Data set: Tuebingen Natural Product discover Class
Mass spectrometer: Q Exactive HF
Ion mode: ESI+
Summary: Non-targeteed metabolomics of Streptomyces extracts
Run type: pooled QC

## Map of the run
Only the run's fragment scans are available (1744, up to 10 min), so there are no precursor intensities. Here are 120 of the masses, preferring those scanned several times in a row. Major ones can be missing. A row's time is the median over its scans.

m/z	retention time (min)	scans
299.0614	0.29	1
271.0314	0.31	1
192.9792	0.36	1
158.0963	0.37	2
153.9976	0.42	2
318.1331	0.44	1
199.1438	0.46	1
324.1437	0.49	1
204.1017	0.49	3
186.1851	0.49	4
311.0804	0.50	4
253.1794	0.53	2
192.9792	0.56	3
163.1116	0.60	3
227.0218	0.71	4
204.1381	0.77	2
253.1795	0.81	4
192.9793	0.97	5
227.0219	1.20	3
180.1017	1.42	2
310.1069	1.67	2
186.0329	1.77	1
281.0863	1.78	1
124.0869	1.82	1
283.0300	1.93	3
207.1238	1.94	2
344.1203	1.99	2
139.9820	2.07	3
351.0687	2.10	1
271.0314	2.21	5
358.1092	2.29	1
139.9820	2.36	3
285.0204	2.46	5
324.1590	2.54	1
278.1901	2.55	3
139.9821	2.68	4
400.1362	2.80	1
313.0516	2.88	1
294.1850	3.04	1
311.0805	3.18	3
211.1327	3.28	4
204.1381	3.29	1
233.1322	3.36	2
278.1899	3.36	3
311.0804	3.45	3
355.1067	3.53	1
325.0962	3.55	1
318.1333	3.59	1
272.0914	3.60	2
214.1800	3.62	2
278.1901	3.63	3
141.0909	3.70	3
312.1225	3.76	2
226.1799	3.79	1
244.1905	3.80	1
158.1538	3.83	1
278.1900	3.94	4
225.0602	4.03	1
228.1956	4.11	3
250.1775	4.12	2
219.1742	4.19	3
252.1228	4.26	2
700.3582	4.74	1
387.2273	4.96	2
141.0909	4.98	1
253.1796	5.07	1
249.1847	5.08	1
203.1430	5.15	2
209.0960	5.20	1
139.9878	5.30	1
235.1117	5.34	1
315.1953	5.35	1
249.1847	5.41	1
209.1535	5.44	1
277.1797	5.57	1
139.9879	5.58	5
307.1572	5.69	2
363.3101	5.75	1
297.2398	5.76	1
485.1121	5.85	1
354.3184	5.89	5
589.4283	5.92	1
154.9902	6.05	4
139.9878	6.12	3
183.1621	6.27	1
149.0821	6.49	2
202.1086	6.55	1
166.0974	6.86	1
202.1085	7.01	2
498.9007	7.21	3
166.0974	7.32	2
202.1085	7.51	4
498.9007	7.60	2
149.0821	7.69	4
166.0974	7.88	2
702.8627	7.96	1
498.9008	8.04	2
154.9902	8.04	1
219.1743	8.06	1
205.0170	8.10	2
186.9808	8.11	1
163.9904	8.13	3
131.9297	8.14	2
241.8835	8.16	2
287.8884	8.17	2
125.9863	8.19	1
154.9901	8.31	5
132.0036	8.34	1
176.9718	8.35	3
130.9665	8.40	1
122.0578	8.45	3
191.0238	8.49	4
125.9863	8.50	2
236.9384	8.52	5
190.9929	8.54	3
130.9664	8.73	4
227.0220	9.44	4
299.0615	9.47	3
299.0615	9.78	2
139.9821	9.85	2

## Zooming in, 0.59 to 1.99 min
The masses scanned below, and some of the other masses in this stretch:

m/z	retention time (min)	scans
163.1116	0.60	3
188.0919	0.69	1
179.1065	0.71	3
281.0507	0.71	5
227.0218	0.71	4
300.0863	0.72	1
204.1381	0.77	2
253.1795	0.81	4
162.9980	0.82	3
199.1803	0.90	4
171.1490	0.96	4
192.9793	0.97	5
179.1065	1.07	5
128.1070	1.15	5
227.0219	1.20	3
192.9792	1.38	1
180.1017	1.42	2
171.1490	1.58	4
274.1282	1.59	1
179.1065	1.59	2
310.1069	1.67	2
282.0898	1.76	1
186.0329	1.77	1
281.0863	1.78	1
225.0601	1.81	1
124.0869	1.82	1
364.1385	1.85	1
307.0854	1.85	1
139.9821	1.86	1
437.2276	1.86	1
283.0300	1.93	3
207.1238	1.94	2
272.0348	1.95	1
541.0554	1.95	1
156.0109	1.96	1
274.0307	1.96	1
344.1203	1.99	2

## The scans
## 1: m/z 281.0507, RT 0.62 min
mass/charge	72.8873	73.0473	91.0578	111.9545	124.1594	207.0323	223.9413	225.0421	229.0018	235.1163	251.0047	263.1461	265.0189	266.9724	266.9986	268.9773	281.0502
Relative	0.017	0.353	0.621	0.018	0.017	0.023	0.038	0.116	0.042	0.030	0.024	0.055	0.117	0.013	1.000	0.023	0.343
Reads as siloxane background ion. Estimated probability 0.95.

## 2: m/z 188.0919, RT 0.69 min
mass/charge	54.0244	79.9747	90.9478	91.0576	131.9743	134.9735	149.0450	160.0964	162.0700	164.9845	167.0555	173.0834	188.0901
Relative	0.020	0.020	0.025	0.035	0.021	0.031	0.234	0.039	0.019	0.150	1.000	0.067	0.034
Reads as siloxane background ion. Estimated probability 0.95.

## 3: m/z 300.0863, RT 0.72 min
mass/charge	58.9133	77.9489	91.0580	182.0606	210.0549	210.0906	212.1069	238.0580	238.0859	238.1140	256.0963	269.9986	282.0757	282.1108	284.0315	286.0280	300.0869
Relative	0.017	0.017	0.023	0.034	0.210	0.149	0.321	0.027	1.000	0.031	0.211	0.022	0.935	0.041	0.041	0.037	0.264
Ion C16H14NO5+, likely [M+H]+ of C16H13NO5; structure open. Estimated probability 0.90.
Fragment ions:
  210.0549 C13H8NO2+ loss of C3H6O3
  210.0906 C14H12NO+ loss of C2H2O4
  212.1069 C14H14NO+ loss of C2O4
  238.0859 C15H12NO2+ loss of CH2O3
  256.0963 C15H14NO3+ loss of CO2
  282.0757 C16H12NO4+ loss of H2O
  300.0869 precursor

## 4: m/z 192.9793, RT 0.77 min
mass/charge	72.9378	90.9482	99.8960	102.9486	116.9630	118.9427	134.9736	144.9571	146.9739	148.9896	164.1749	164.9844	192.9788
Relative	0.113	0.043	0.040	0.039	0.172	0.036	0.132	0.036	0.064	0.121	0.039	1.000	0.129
Reads as inorganic or metal-containing ion. Estimated probability 0.80.

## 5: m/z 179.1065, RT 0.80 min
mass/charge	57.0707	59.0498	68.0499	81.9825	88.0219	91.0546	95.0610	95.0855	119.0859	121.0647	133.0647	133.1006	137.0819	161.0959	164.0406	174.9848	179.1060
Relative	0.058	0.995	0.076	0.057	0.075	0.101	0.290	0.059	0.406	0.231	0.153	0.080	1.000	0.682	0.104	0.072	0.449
Composition C11H15O2+; not identified further. May be an in-source fragment. Estimated probability 1.00.
Fragment ions:
  57.0707 C4H9+ loss of C7H6O2
  59.0498 C3H7O+ loss of C8H8O
  91.0546 C7H7+ loss of C4H8O2
  95.0855 C7H11+ loss of C4H4O2
  119.0859 C9H11+ loss of C2H4O2
  121.0647 C8H9O+ loss of C3H6O
  133.0647 C9H9O+ loss of C2H6O
  133.1006 C10H13+ loss of CH2O2
  161.0959 C11H13O+ loss of H2O
  179.1060 precursor

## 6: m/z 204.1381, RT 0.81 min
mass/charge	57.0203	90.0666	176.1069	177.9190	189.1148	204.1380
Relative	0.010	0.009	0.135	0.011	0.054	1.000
Ion C13H18NO+, likely [M+H]+ of C13H17NO; structure open. Estimated probability 0.89.
Chance of each structure:
  COc1cc2c3c(c1)CCCN3CCC2 as [M+H]+ 0.28
  5-Methoxy-1,2,3,3-tetramethyl-3H-indolium, COc1ccc2c(c1)C(C)(C)C(C)=[N+]2C as [M]+ 0.05
  not listed 0.67
Fragment ions:
  176.1069 C11H14NO+ loss of C2H4
  189.1148 C12H15NO+•
  204.1380 precursor

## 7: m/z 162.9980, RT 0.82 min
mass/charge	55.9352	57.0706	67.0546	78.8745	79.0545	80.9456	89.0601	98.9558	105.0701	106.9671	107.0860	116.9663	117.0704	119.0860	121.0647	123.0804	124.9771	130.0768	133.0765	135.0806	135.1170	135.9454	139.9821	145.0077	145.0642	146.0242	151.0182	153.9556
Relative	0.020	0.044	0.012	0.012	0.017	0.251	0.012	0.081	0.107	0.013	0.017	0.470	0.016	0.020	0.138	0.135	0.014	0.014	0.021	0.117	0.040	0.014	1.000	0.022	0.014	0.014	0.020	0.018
Reads as inorganic or metal-containing ion. Estimated probability 0.80.

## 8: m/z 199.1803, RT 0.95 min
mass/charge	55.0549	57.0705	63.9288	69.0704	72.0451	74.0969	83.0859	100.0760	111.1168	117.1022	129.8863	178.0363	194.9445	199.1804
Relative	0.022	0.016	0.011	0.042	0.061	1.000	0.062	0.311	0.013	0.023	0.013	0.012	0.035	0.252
Ion C11H23N2O+, likely [M+H]+ of C11H22N2O; structure open. Estimated probability 0.96. Class: Organic carbonic acids and derivatives.
Chance of each structure for C11H22N2O [M+H]+:
  3-cyclohexyl-1,1-diethylurea, CCN(CC)C(=O)NC1CCCCC1 0.20
  not listed 0.80
Fragment ions:
  69.0704 C5H9+ loss of C6H14N2O
  72.0451 C3H6NO+ loss of C8H17N
  74.0969 C4H12N+ loss of C7H11NO
  83.0859 C6H11+ loss of C5H12N2O
  100.0760 C5H10NO+ loss of C6H13N
  199.1804 precursor

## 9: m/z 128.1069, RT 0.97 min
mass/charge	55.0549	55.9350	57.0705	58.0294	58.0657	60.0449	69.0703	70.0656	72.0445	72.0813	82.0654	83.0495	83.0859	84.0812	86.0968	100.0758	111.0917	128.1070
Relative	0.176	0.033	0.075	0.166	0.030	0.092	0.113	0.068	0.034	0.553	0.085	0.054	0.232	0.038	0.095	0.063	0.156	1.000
Composition C7H14NO+; not identified further. Estimated probability 0.97.
Fragment ions:
  55.0549 C4H7+ loss of C3H7NO
  57.0705 C4H9+ loss of C3H5NO
  58.0294 C2H4NO+ loss of C5H10
  58.0657 C3H8N+ loss of C4H6O
  60.0449 C2H6NO+ loss of C5H8
  69.0703 C5H9+ loss of C2H5NO
  70.0656 C4H8N+ loss of C3H6O
  72.0445 C3H6NO+ loss of C4H8
  72.0813 C4H10N+ loss of C3H4O
  82.0654 C5H8N+ loss of C2H6O
  83.0495 C5H7O+ loss of C2H7N
  83.0859 C6H11+ loss of CH3NO
  84.0812 C5H10N+ loss of C2H4O
  86.0968 C5H12N+ loss of C2H2O
  100.0758 C5H10NO+ loss of C2H4
  128.1070 precursor

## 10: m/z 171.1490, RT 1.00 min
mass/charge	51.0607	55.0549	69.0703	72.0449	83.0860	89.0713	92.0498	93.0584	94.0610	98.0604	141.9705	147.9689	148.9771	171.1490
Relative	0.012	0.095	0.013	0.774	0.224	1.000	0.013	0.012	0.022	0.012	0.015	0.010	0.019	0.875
Ion C9H19N2O+, likely [M+H]+ of C9H18N2O; structure open. Estimated probability 0.90.
Chance of each structure for C9H18N2O [M+H]+:
  3-Cyclohexyl-1,1-dimethylurea, CN(C)C(=O)NC1CCCCC1 0.28
  not listed 0.72
Fragment ions:
  55.0549 C4H7+ loss of C5H12N2O
  72.0449 C3H6NO+ loss of C6H13N
  83.0860 C6H11+ loss of C3H8N2O
  89.0713 C3H9N2O+ loss of C6H10
  171.1490 precursor

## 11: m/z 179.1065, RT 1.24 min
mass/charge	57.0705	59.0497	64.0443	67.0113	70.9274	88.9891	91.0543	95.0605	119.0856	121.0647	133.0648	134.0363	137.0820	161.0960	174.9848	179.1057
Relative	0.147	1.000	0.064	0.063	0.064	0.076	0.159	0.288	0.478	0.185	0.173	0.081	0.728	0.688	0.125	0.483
Ion C11H15O2+, likely [M+H]+ of C11H14O2; structure open. Estimated probability 0.93.
Chance of each structure for C11H14O2 [M+H]+:
  1-[4-(2-hydroxypropan-2-yl)phenyl]ethanone, CC(=O)c1ccc(C(C)(C)O)cc1 0.18
  1-[3-(2-hydroxypropan-2-yl)phenyl]ethanone, CC(=O)c1cccc(C(C)(C)O)c1 0.03
  not listed 0.79
Fragment ions:
  57.0705 C4H9+ loss of C7H6O2
  59.0497 C3H7O+ loss of C8H8O
  91.0543 C7H7+ loss of C4H8O2
  119.0856 C9H11+ loss of C2H4O2
  121.0647 C8H9O+ loss of C3H6O
  133.0648 C9H9O+ loss of C2H6O
  161.0960 C11H13O+ loss of H2O
  179.1057 precursor

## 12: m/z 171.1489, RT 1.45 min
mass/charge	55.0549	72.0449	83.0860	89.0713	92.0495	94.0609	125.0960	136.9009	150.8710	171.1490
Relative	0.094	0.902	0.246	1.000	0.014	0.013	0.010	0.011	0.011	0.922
Ion C9H19N2O+, likely [M+H]+ of C9H18N2O; structure open. Estimated probability 0.90.
Chance of each structure for C9H18N2O [M+H]+:
  3-Cyclohexyl-1,1-dimethylurea, CN(C)C(=O)NC1CCCCC1 0.28
  not listed 0.72
Fragment ions:
  55.0549 C4H7+ loss of C5H12N2O
  72.0449 C3H6NO+ loss of C6H13N
  83.0860 C6H11+ loss of C3H8N2O
  89.0713 C3H9N2O+ loss of C6H10
  171.1490 precursor

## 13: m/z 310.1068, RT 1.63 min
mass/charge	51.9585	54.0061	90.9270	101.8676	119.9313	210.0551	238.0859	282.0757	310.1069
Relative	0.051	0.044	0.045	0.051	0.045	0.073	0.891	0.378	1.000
Composition C18H16NO4+; not identified further. Estimated probability 0.98.
Chance of each structure for C18H15NO4 [M+H]+:
  ethyl 4-(1,3-dioxo-4H-isoquinolin-2-yl)benzoate, CCOC(=O)c1ccc(N2C(=O)Cc3ccccc3C2=O)cc1 0.08
  ethyl 2-(4-hydroxyphenyl)-4-oxoquinoline-1-carboxylate, CCOC(=O)n1c(-c2ccc(O)cc2)cc(=O)c2ccccc21 0.03
  ethyl N-(2-oxo-3-phenylchromen-7-yl)carbamate, CCOC(=O)Nc1ccc2cc(-c3ccccc3)c(=O)oc2c1 0.03
  not listed 0.86
Fragment ions:
  210.0551 C13H8NO2+ loss of C5H8O2
  238.0859 C15H12NO2+ loss of C3H4O2
  282.0757 C16H12NO4+ loss of C2H4
  310.1069 precursor

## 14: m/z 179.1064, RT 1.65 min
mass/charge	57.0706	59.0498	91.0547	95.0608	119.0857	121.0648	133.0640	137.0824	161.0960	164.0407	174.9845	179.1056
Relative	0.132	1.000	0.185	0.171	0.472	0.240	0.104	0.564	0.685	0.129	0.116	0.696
Ion C11H15O2+, likely [M+H]+ of C11H14O2; structure open. Estimated probability 0.93.
Chance of each structure for C11H14O2 [M+H]+:
  1-[4-(2-hydroxypropan-2-yl)phenyl]ethanone, CC(=O)c1ccc(C(C)(C)O)cc1 0.19
  1-[3-(2-hydroxypropan-2-yl)phenyl]ethanone, CC(=O)c1cccc(C(C)(C)O)c1 0.03
  not listed 0.78
Fragment ions:
  57.0706 C4H9+ loss of C7H6O2
  59.0498 C3H7O+ loss of C8H8O
  91.0547 C7H7+ loss of C4H8O2
  119.0857 C9H11+ loss of C2H4O2
  121.0648 C8H9O+ loss of C3H6O
  133.0640 C9H9O+ loss of C2H6O
  161.0960 C11H13O+ loss of H2O
  179.1056 precursor

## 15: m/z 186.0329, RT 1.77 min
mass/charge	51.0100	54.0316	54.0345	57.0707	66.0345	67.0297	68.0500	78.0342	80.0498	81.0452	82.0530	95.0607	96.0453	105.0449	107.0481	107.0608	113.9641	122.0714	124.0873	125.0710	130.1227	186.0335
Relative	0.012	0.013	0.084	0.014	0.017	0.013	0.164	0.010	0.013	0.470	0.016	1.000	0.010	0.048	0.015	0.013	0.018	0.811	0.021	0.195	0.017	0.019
Composition C6H8N3O2S+; not identified further. Estimated probability 1.00.
Fragment ions:
  54.0345 C3H4N+ loss of C3H4N2O2S
  68.0500 C4H6N+ loss of C2H2N2O2S
  81.0452 C4H5N2+ loss of C2H3NO2S
  95.0607 C5H7N2+ loss of CHNO2S
  105.0449 C6H5N2+ loss of H3NO2S
  122.0714 C6H8N3+ loss of O2S
  186.0335 precursor

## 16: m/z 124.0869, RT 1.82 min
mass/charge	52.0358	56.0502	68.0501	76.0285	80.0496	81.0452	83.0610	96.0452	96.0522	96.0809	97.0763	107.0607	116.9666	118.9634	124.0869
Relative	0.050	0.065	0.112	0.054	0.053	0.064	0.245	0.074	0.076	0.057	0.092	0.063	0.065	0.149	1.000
Composition C6H10N3+; not identified further. Estimated probability 1.00.
Fragment ions:
  56.0502 C3H6N+ loss of C3H4N2
  68.0501 C4H6N+ loss of C2H4N2
  80.0496 C5H6N+ loss of CH4N2
  81.0452 C4H5N2+ loss of C2H5N
  83.0610 C4H7N2+ loss of C2H3N
  97.0763 C5H9N2+ loss of HCN
  107.0607 C6H7N2+ loss of NH3
  124.0869 precursor

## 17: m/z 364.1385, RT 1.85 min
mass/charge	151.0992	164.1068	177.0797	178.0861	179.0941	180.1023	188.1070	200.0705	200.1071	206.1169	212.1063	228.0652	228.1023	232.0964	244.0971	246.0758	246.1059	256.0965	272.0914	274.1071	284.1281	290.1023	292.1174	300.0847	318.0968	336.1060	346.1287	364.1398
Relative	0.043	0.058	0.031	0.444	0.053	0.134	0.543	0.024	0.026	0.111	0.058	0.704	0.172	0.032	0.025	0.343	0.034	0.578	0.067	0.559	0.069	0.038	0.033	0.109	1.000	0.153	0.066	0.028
Composition C18H22NO7+; not identified further. Estimated probability 0.99.
Fragment ions:
  164.1068 C10H14NO+
  178.0861 C10H12NO2+ loss of C8H10O5
  180.1023 C10H14NO2+ loss of C8H8O5
  188.1070 C12H14NO+ loss of C6H8O6
  206.1169 C12H16NO2+ loss of C6H6O5
  212.1063 C14H14NO+ loss of C4H8O6
  228.0652 C13H10NO3+ loss of C5H12O4
  228.1023 C14H14NO2+ loss of C4H8O5
  246.0758 C13H12NO4+ loss of C5H10O3
  256.0965 C15H14NO3+ loss of C3H8O4
  272.0914 C15H14NO4+ loss of C3H8O3
  274.1071 C15H16NO4+ loss of C3H6O3
  284.1281 C17H18NO3+ loss of CH4O4
  318.0968 C16H16NO6+ loss of C2H6O
  346.1287 C18H20NO6+ loss of H2O
  364.1398 precursor

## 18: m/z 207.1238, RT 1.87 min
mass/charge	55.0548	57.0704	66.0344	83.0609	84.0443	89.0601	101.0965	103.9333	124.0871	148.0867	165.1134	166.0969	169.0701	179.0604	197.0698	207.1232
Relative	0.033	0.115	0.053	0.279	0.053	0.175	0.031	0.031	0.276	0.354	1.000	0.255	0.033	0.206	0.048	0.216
Composition C10H15N4O+; not identified further. Estimated probability 0.95.
Fragment ions:
  57.0704 C4H9+ loss of C6H6N4O
  66.0344 C4H4N+ loss of C6H11N3O
  83.0609 C4H7N2+ loss of C6H8N2O
  84.0443 C4H6NO+ loss of C6H9N3
  124.0871 C6H10N3+ loss of C4H5NO
  148.0867 C8H10N3+ loss of C2H5NO
  165.1134 C8H13N4+ loss of C2H2O
  166.0969 C8H12N3O+ loss of C2H3N
  207.1232 precursor

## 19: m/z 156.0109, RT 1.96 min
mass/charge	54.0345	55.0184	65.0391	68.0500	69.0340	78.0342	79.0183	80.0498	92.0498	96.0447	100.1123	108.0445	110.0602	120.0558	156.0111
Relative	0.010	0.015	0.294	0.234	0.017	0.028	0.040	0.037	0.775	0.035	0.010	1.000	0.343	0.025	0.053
C6H7NO3S, seen as [M+H-H2O]+; assigned to Sulfanilic acid, Nc1ccc(S(=O)(=O)O)cc1. Estimated probability 0.99. Class: Benzene and substituted derivatives.
Chance of each structure for C6H7NO3S [M+H-H2O]+:
  Sulfanilic acid, Nc1ccc(S(=O)(=O)O)cc1 0.99
  not listed 0.01
Fragment ions:
  65.0391 C5H5+ loss of CHNO2S
  68.0500 C4H6N+ loss of C2O2S
  79.0183 C5H3O+ loss of CH3NOS
  92.0498 C6H6N+ loss of O2S
  108.0445 C6H6NO+ loss of OS
  156.0111 precursor

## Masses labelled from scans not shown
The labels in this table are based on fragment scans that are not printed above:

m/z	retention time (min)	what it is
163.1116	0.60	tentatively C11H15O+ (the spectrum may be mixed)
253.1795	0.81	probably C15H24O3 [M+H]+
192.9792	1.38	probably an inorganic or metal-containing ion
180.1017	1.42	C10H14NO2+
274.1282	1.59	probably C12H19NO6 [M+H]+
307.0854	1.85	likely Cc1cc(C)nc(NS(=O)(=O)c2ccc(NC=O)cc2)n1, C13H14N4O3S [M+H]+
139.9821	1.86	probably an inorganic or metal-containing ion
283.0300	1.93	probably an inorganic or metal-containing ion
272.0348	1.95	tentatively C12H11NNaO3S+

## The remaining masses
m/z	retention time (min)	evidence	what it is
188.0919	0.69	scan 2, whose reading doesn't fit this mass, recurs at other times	no label (perhaps background, or a peak's tail)
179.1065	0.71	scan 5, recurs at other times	C11H15O2+ (perhaps background, or a peak's tail)
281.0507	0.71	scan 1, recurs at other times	probably a siloxane background ion (perhaps background, or a peak's tail)
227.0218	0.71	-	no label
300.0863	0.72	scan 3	probably C16H13NO5 [M+H]+
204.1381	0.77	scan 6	probably C13H17NO [M+H]+
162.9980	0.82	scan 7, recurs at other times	probably an inorganic or metal-containing ion (perhaps background, or a peak's tail)
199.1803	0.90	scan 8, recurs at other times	probably C11H22N2O [M+H]+ (perhaps background, or a peak's tail)
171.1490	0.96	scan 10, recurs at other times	probably C9H18N2O [M+H]+ (perhaps background, or a peak's tail)
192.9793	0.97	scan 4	probably an inorganic or metal-containing ion
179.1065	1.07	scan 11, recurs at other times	probably C11H14O2 [M+H]+ (perhaps background, or a peak's tail)
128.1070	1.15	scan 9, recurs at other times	C7H14NO+ (perhaps background, or a peak's tail)
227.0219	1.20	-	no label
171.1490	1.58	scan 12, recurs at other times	probably C9H18N2O [M+H]+ (perhaps background, or a peak's tail)
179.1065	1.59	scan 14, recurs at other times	probably C11H14O2 [M+H]+ (perhaps background, or a peak's tail)
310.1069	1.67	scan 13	C18H16NO4+
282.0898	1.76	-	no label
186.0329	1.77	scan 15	C6H8N3O2S+
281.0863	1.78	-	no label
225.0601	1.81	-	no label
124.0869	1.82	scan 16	C6H10N3+
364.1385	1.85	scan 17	C18H22NO7+
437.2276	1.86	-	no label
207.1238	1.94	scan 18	C10H15N4O+
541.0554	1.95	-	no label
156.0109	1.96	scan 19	Sulfanilic acid, C6H7NO3S [M+H-H2O]+, usually a lab contaminant
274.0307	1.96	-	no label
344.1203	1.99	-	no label